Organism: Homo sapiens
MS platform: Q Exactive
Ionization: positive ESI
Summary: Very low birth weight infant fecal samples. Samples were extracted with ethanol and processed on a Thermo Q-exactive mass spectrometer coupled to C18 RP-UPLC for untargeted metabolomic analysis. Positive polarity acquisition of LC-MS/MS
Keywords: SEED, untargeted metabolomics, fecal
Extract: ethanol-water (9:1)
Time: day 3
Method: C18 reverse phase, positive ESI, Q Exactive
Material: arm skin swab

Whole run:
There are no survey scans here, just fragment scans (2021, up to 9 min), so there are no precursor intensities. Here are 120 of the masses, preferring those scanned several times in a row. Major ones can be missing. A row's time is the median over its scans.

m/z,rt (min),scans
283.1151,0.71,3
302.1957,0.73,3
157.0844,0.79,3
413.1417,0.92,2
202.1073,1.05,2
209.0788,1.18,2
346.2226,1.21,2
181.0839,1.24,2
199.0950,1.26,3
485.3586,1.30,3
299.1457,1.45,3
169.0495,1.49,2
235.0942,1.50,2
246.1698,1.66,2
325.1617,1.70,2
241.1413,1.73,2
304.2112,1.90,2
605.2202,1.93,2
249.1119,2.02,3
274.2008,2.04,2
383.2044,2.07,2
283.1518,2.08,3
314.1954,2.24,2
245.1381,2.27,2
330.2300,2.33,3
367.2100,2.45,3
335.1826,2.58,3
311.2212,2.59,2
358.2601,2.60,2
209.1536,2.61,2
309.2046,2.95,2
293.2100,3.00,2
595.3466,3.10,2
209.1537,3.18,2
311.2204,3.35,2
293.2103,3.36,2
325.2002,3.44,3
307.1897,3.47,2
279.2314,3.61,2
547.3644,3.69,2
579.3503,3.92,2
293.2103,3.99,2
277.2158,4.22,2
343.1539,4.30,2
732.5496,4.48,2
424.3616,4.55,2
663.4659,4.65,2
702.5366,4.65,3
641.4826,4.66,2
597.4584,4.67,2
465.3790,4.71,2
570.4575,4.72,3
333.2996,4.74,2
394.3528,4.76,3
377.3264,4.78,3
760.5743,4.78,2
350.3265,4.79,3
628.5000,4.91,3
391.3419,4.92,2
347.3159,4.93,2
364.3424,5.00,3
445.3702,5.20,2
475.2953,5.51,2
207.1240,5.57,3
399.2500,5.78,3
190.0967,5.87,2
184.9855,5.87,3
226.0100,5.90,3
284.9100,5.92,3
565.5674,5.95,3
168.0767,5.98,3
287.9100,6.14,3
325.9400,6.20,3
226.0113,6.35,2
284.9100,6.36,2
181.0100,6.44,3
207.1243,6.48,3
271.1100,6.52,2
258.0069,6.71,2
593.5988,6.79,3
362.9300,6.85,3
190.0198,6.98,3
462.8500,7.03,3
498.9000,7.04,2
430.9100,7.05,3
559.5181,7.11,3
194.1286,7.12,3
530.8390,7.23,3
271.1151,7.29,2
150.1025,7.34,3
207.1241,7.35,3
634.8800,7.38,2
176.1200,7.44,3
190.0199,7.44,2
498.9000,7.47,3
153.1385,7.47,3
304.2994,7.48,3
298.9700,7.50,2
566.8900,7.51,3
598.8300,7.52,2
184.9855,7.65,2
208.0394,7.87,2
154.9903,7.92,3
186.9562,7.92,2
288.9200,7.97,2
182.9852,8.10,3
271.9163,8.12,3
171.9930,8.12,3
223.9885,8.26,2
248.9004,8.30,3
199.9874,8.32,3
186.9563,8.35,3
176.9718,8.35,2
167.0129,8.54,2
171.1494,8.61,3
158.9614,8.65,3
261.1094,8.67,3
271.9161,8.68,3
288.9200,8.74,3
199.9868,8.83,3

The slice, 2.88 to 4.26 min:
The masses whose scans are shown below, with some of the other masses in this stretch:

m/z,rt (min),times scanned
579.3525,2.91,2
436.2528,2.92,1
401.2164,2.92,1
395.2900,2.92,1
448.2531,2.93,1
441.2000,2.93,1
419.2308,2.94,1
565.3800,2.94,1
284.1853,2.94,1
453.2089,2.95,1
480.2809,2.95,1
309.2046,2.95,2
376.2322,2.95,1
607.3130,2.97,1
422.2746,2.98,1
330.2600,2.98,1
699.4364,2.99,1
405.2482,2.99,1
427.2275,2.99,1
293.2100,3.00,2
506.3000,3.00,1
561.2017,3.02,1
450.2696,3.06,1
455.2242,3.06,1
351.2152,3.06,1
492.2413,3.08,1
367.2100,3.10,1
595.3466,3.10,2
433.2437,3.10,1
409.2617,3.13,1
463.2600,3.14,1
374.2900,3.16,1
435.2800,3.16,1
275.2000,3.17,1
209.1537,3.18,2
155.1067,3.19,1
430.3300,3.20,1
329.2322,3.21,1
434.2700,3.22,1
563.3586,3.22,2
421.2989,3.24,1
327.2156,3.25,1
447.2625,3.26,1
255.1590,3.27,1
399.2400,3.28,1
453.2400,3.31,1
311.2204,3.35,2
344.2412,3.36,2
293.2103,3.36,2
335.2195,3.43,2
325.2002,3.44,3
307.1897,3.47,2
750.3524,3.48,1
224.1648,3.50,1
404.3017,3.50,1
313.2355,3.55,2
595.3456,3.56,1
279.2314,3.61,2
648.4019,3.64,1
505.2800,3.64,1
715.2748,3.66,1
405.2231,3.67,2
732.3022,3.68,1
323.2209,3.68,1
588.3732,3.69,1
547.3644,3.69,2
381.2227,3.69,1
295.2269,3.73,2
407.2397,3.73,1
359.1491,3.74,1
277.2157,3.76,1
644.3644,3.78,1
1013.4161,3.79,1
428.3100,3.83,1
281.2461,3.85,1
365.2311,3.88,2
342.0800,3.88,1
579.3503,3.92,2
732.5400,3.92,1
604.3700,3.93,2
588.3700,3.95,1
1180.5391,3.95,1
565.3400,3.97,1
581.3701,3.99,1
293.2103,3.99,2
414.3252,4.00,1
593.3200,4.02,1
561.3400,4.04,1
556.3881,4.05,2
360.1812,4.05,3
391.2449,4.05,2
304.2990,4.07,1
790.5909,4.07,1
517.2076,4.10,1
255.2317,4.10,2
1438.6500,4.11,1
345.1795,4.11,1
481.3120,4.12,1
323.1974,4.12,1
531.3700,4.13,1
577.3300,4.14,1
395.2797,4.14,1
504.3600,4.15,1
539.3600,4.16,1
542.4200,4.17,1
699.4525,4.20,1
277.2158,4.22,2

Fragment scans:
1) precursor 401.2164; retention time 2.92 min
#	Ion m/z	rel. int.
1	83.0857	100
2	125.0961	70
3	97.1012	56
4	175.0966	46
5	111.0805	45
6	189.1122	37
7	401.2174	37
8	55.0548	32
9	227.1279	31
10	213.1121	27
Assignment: Fragment formulas: 189.1122 C9H17O4+, 175.0966 C8H15O4+, 125.0961 C8H13O+, 111.0805 C7H11O+, 97.1012 C7H13+, 83.0857 C6H11+. Tentative composition C20H33O8+.

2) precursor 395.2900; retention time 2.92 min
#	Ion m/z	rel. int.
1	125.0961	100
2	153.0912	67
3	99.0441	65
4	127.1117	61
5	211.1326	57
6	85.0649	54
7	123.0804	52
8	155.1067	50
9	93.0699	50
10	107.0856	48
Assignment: Low-mass fragments fit 107.0856 C8H11+, 93.0699 C7H9+.

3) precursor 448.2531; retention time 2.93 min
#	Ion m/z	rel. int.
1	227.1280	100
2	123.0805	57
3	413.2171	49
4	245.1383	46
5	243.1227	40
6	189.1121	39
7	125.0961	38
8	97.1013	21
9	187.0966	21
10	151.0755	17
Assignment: Mass differences fit H2O + NH3 to 413.2171. Assigned product ions: 413.2171 C21H33O8+, 227.1280 C12H19O4+, 123.0805 C8H11O+. Tentative composition C21H38NO9+.

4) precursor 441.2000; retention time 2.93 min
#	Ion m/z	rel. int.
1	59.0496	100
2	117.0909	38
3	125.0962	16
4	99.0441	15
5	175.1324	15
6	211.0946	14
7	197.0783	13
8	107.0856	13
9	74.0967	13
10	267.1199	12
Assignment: Low-mass fragments fit 107.0856 C8H11+, 74.0967 C4H12N+, 59.0496 C3H7O+.

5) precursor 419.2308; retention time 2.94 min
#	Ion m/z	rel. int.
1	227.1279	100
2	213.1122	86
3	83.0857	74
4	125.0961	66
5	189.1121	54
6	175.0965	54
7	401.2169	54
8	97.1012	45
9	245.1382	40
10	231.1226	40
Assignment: Fragments: 227.1279 C12H19O4+, 213.1122 C11H17O4+, 83.0857 C6H11+. Tentative composition C20H35O9+.

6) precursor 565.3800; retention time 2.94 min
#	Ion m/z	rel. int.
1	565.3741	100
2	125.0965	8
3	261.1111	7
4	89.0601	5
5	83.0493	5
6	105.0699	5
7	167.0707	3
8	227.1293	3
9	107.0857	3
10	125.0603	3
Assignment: Low-mass fragments fit 125.0965 C8H13O+, 125.0603 C7H9O2+, 107.0857 C8H11+, 105.0699 C8H9+, 89.0601 C4H9O2+.

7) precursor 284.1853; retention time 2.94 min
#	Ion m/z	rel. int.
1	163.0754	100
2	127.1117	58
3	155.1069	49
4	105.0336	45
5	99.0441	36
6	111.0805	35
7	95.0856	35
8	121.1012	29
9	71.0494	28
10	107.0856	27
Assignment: Assigned product ions: 155.1069 C9H15O2+, 127.1117 C8H15O+, 105.0336 C7H5O+. Ion C15H26NO4+, likely [M+NH4]+ of C15H22O4; structure open. Class: Benzene and substituted derivatives.

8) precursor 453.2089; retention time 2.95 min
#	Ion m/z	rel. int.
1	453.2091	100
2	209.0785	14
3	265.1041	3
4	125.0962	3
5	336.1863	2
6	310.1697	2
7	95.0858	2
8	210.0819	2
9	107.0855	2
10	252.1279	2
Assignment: Fragments: 265.1041 C12H18NaO5+, 209.0785 C9H14NaO4+. Tentative composition C21H34NaO9+.

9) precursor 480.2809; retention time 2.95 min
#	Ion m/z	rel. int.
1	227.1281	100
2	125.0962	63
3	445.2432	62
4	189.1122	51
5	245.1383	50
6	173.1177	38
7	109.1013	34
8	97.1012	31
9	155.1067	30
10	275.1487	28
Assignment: Mass differences fit H2O + NH3 to 445.2432. Assigned ions: 445.2432 C22H37O9+, 227.1281 C12H19O4+, 125.0962 C8H13O+. Tentative composition C22H42NO10+.

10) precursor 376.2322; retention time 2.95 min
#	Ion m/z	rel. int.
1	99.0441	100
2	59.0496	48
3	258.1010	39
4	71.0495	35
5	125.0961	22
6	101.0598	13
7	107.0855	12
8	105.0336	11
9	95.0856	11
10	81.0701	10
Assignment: Ion C18H34NO7+, likely [M+NH4]+ of C18H30O7; structure open. A better scan would help confirm this.

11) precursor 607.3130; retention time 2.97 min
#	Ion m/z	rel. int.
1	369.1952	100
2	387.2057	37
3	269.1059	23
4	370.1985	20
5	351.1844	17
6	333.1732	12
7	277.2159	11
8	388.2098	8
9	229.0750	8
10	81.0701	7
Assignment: Low-mass fragments fit 81.0701 C6H9+.

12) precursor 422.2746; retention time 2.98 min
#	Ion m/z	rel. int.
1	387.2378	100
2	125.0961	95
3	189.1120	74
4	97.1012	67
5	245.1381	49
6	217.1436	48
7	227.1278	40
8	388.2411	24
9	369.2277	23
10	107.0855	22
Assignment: Mass differences fit H2O + NH3 to 387.2378. Fragment formulas: 387.2378 C20H35O7+, 125.0961 C8H13O+. Tentative composition C20H40NO8+.

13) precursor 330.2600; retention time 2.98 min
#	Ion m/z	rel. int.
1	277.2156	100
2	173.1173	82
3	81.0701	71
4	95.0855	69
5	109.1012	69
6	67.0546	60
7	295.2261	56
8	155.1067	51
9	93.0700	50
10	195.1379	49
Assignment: Low-mass fragments fit 109.1012 C8H13+, 95.0855 C7H11+, 93.0700 C7H9+, 81.0701 C6H9+, 67.0546 C5H7+.

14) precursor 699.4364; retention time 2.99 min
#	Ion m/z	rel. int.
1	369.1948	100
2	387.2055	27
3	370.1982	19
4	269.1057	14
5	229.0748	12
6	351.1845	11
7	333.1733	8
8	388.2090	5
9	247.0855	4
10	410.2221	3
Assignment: Tentative composition C37H63O12+. A better scan would help confirm this. Some main peaks are unassigned, so the spectrum may be mixed.

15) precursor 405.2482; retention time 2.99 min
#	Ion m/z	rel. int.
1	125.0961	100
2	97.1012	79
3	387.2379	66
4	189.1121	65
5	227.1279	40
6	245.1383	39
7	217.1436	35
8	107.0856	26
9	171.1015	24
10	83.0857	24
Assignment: Mass differences fit H2O to 387.2379. Fragments: 387.2379 C20H35O7+, 189.1121 C9H17O4+, 125.0961 C8H13O+, 97.1012 C7H13+. Tentative composition C20H37O8+.

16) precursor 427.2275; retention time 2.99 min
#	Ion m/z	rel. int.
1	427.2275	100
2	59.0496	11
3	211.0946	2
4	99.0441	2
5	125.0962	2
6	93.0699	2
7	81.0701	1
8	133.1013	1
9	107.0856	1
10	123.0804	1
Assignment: Fragment formulas: 211.0946 C9H16NaO4+, 59.0496 C3H7O+. Ion C20H36NaO8+, likely [M+Na]+ of C20H36O8; structure open.

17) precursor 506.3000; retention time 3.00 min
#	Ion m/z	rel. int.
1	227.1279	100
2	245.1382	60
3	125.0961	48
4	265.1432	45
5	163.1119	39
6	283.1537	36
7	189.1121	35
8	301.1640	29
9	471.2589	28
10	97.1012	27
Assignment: Peaks explained: 265.1432 C15H21O4+, 245.1382 C12H21O5+, 227.1279 C12H19O4+, 125.0961 C8H13O+. Tentative composition C24H44NO10+.

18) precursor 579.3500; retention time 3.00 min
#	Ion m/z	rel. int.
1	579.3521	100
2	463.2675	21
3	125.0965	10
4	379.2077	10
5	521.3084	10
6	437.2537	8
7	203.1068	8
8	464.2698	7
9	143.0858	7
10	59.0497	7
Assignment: Low-mass fragments fit 143.0858 C11H11+, 59.0497 C3H7O+.

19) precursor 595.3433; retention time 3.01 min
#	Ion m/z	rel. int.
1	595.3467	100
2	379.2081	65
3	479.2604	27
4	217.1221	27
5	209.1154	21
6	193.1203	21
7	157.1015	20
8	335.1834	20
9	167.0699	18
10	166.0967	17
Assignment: Ion C30H52NaO10+, likely [M+Na]+ of C30H52O10; structure open. A better scan would help confirm this.

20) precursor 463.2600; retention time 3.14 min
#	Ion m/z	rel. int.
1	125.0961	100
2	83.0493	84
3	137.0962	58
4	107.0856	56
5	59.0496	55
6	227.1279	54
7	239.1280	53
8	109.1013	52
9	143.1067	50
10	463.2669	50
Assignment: Low-mass fragments fit 109.1013 C8H13+, 107.0856 C8H11+, 59.0496 C3H7O+. Formula candidates: C26H40O5P+, score 0.13.

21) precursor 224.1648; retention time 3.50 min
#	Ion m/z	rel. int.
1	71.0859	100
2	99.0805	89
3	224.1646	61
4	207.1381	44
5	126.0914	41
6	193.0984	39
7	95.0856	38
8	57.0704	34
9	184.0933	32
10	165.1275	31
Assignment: Mass differences fit NH3 to 207.1381. Ion C13H22NO2+, likely [M+H]+ of C13H21NO2; structure open.

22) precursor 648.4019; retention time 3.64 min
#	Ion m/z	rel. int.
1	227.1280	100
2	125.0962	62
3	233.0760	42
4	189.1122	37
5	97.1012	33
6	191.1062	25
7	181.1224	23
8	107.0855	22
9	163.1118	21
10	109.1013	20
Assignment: Low-mass fragments fit 109.1013 C8H13+, 107.0855 C8H11+, 97.1012 C7H13+.

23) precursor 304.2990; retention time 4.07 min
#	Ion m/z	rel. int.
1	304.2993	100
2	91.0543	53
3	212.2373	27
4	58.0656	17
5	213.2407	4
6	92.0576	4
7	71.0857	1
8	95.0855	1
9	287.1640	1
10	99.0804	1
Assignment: Assigned product ions: 212.2373 C14H30N+, 91.0543 C7H7+. [M]+ of C21H38N; a weak lead is Benzododecinium, CCCCCCCCCCCC[N+](C)(C)Cc1ccccc1 or something close to it. Class: Benzene and substituted derivatives.

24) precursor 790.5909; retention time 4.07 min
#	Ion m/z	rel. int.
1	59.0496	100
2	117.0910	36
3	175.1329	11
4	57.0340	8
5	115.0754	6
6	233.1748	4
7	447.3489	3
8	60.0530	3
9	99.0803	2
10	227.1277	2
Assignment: Assigned product ions: 117.0910 C6H13O2+, 59.0496 C3H7O+. Likely CC(O)COC(C)COC(C)COC(C)COC(C)COC(C)COC(C)COC(C)COC(C)COC(C)COC(C)COC(C)COC(C)CO (C39H80O14, [M+NH4]+). Class: Organooxygen compounds.
Chance of each structure for C39H80O14 [M+NH4]+: CC(O)COC(C)COC(C)COC(C)COC(C)COC(C)COC(C)COC(C)COC(C)COC(C)COC(C)COC(C)COC(C)CO (77%) | not listed (23%)

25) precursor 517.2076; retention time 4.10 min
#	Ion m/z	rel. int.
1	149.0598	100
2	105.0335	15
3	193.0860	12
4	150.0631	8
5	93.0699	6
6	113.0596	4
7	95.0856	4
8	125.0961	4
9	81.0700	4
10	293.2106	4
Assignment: Fragments: 193.0860 C11H13O3+, 149.0598 C9H9O2+, 105.0335 C7H5O+, 93.0699 C7H9+. Tentative composition C27H33O10+.
Chance of each structure for C27H32O10 [M+H]+: O=C(CCCC(=O)OCCOCCOC(=O)c1ccccc1)OCCOCCOC(=O)c1ccccc1 (in silico) (11%) | not listed (89%)

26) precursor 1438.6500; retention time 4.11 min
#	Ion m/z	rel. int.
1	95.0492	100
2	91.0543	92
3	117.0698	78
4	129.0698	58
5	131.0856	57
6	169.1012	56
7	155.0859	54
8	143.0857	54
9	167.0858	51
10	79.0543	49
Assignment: Low-mass fragments fit 169.1012 C13H13+, 131.0856 C10H11+, 129.0698 C10H9+, 117.0698 C9H9+, 91.0543 C7H7+.

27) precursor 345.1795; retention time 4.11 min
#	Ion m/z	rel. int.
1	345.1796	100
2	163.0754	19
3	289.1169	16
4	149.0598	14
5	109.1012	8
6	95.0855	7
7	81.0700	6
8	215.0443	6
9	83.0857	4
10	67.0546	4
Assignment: Mass differences fit C4H8 to 289.1169. Tentatively butyl 3-dibutoxyphosphorylpropanoate, CCCCOC(=O)CCP(=O)(OCCCC)OCCCC (C15H31O5P, [M+Na]+). Class: Organic phosphonic acids and derivatives. This ion alone may not settle the call.

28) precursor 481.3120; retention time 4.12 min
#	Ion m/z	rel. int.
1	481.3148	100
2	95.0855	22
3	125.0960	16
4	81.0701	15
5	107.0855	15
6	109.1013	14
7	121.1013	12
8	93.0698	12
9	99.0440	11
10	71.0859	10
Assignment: Tentative composition C23H47NO7P+. The selected precursor is its M+1 isotope peak.

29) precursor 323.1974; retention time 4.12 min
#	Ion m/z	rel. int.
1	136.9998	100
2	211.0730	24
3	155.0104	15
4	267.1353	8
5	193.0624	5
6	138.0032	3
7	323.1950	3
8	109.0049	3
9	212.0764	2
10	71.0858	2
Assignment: Comes out with scan 27, and together they fit one molecule, C15H31O5P, as [M+Na]+ there and [M+H]+ here. Likely butyl 3-dibutoxyphosphorylpropanoate, CCCCOC(=O)CCP(=O)(OCCCC)OCCCC (C15H31O5P, [M+H]+). Class: Organic phosphonic acids and derivatives.
Chance of each structure for C15H31O5P [M+H]+: butyl 3-dibutoxyphosphorylpropanoate, CCCCOC(=O)CCP(=O)(OCCCC)OCCCC (73%) | not listed (27%)

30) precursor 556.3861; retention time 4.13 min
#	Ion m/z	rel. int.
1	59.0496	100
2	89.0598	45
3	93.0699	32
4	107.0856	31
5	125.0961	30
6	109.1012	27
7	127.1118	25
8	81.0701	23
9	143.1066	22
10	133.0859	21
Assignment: Tentative composition C30H54NO8+. This ion alone may not settle the call.

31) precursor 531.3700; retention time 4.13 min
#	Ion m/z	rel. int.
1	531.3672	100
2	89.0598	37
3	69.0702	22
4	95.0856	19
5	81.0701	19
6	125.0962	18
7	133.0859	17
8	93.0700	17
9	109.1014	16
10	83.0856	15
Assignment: Low-mass fragments fit 95.0856 C7H11+, 93.0700 C7H9+, 89.0598 C4H9O2+, 81.0701 C6H9+, 69.0702 C5H9+.

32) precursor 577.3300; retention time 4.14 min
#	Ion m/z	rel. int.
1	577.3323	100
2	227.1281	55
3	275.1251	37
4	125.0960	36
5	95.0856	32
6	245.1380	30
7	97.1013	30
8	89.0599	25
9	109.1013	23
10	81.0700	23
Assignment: Low-mass fragments fit 109.1013 C8H13+, 97.1013 C7H13+, 95.0856 C7H11+, 89.0599 C4H9O2+, 81.0700 C6H9+. Formula candidates: C32H50O7P+, score 0.16.

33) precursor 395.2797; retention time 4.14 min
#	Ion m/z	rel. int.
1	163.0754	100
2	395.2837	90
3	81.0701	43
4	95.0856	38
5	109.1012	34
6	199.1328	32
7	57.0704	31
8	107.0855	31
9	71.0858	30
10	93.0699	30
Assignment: Formula candidates: C23H39O5+, score 0.78. Under C23H39O5+: assigned product ions: 163.0754 C10H11O2+, 81.0701 C6H9+. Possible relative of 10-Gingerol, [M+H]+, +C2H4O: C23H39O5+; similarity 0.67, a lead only.

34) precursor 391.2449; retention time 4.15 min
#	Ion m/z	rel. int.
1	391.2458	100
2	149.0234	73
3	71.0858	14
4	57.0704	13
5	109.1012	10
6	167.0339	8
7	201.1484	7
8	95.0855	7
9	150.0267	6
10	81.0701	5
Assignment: Ion C21H36NaO5+, likely [M+Na]+ of C21H36O5; structure open. A better scan would help confirm this.

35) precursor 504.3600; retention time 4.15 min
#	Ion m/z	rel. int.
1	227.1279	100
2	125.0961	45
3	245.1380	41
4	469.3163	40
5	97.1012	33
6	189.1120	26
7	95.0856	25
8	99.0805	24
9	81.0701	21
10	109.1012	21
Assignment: Low-mass fragments fit 109.1012 C8H13+, 97.1012 C7H13+, 95.0856 C7H11+, 81.0701 C6H9+.

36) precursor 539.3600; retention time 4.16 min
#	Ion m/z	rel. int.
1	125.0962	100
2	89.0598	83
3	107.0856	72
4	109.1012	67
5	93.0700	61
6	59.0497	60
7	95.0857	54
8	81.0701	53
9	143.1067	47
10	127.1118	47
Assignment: Tentative composition C30H51O8+. A better scan would help confirm this.

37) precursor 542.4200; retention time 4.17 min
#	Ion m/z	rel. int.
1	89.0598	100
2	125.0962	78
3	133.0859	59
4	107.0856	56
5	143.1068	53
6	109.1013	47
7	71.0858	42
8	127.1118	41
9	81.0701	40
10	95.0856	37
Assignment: Ion C34H56NO4+, likely [M+NH4]+ of C34H52O4; structure open. A better scan would help confirm this.

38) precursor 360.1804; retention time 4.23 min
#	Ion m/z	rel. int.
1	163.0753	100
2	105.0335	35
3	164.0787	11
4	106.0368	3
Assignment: Fragments: 163.0753 C10H11O2+, 105.0335 C7H5O+. Tentatively Di(propylene glycol) dibenzoate, CC(COCC(C)OC(=O)c1ccccc1)OC(=O)c1ccccc1 (C20H22O5, [M+NH4]+). Class: Benzene and substituted derivatives.
Chance of each structure for C20H22O5 [M+NH4]+: Di(propylene glycol) dibenzoate, CC(COCC(C)OC(=O)c1ccccc1)OC(=O)c1ccccc1 (63%) | 2-(2-benzoyloxypropoxy)propyl benzoate, CC(COC(=O)c1ccccc1)OCC(C)OC(=O)c1ccccc1 (14%) | 2-(1-benzoyloxypropan-2-yloxy)propyl benzoate, CC(COC(=O)c1ccccc1)OC(C)COC(=O)c1ccccc1 (6%) | 3-(3-benzoyloxypropoxy)propyl benzoate, O=C(OCCCOCCCOC(=O)c1ccccc1)c1ccccc1 (4%) | not listed (13%)

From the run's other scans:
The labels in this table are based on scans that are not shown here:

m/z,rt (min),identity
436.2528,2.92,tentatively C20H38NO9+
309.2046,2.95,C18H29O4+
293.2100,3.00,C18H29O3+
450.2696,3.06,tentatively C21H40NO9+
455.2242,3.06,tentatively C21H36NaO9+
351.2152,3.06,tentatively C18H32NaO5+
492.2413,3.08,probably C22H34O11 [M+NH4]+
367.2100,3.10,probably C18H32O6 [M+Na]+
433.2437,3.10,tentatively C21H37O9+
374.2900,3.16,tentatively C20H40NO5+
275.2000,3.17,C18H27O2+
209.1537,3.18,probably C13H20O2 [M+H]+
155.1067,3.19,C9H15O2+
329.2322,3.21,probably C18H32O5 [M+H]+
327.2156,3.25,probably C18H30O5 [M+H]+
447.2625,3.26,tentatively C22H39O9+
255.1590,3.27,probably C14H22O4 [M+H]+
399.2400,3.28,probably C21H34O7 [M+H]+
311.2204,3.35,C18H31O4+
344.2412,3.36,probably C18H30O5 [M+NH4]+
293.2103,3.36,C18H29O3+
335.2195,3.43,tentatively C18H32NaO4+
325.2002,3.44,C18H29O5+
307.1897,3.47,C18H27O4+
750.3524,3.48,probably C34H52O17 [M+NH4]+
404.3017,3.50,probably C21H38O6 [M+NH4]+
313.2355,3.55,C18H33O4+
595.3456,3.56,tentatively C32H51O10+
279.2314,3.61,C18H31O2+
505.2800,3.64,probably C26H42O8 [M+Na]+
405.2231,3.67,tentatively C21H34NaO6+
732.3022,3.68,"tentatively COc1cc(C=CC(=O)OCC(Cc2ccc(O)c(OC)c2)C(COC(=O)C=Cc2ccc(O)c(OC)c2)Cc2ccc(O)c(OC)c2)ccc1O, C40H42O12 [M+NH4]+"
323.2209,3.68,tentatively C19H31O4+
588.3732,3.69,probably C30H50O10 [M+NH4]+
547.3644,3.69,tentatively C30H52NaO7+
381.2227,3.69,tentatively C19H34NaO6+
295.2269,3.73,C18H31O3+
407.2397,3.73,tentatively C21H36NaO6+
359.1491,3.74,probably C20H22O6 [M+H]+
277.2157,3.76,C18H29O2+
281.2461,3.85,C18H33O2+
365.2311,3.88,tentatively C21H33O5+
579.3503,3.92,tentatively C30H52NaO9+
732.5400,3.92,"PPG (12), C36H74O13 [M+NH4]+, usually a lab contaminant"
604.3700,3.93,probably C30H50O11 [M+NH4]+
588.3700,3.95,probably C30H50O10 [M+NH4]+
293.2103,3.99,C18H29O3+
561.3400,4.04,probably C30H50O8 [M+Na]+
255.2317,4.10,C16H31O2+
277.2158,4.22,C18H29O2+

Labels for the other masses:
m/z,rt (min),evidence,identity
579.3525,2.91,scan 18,unassigned
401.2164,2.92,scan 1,tentatively C20H33O8+
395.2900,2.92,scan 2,unassigned
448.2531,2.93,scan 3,tentatively C21H38NO9+
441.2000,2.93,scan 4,unassigned
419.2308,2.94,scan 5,tentatively C20H35O9+
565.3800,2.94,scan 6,unassigned
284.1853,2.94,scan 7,probably C15H22O4 [M+NH4]+
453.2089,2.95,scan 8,tentatively C21H34NaO9+
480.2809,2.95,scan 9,tentatively C22H42NO10+
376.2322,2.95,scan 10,probably C18H30O7 [M+NH4]+
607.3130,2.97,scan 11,unassigned
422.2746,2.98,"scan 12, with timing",probably [M+NH4]+ of the molecule that gives 427.2275 (C20H36O8)
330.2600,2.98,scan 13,unassigned
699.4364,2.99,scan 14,tentatively C37H63O12+ (the spectrum may be mixed)
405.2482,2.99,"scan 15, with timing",probably [M+H]+ of the molecule that gives 427.2275 (C20H36O8)
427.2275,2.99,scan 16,probably C20H36O8 [M+Na]+
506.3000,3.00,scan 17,tentatively C24H44NO10+
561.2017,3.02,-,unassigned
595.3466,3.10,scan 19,probably C30H52O10 [M+Na]+
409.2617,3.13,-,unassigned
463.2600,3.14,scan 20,unassigned
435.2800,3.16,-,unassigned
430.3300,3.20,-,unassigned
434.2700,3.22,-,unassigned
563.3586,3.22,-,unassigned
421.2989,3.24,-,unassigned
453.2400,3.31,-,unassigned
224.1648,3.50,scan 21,probably C13H21NO2 [M+H]+
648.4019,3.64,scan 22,unassigned
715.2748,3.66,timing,probably [M+H]+ of the molecule that gives 732.3022 (C40H42O12)
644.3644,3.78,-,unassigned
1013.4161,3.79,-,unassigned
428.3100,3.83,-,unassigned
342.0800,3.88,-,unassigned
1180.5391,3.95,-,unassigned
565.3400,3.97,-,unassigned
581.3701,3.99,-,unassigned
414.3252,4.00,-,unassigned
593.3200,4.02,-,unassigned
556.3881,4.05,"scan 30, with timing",probably [M+NH4]+ of the molecule that gives 561.3400 (C30H50O8)
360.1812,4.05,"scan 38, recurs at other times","tentatively Di(propylene glycol) dibenzoate, C20H22O5 [M+NH4]+, usually a lab contaminant (perhaps background, or a peak's tail)"
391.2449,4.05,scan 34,probably C21H36O5 [M+Na]+
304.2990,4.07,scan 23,"tentatively Benzododecinium or an isomer, C21H38N [M]+, usually a lab contaminant"
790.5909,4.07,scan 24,"likely CC(O)COC(C)COC(C)COC(C)COC(C)COC(C)COC(C)COC(C)COC(C)COC(C)COC(C)COC(C)COC(C)CO, C39H80O14 [M+NH4]+, usually a lab contaminant"
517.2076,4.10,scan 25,tentatively C27H33O10+
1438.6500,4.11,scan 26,unassigned
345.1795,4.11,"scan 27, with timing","probably [M+Na]+ of the molecule that gives 323.1974 (likely butyl 3-dibutoxyphosphorylpropanoate), usually a lab contaminant"
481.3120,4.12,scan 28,perhaps an isotope peak of C23H47NO7P+
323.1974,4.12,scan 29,"likely butyl 3-dibutoxyphosphorylpropanoate, C15H31O5P [M+H]+, usually a lab contaminant"
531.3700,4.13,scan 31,unassigned
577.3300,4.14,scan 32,unassigned
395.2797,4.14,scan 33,unassigned
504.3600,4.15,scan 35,unassigned
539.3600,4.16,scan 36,tentatively C30H51O8+
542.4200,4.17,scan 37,probably C34H52O4 [M+NH4]+
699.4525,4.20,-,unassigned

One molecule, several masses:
- At 2.99 min, 3 masses probably come from one molecule, C20H36O8: 427.2275 [M+Na]+, 405.2482 [M+H]+ and 422.2746 [M+NH4]+.
- At 3.68 min, 2 masses probably come from one molecule, tentatively COc1cc(C=CC(=O)OCC(Cc2ccc(O)c(OC)c2)C(COC(=O)C=Cc2ccc(O)c(OC)c2)Cc2ccc(O)c(OC)c2)ccc1O (C40H42O12): 732.3022 [M+NH4]+ and 715.2748 [M+H]+.
- At 4.04 min, 2 masses probably come from one molecule, C30H50O8: 561.3400 [M+Na]+ and 556.3881 [M+NH4]+.
- At 4.12 min, 2 masses probably come from one molecule, likely butyl 3-dibutoxyphosphorylpropanoate (C15H31O5P), usually a lab contaminant: 323.1974 [M+H]+ and 345.1795 [M+Na]+.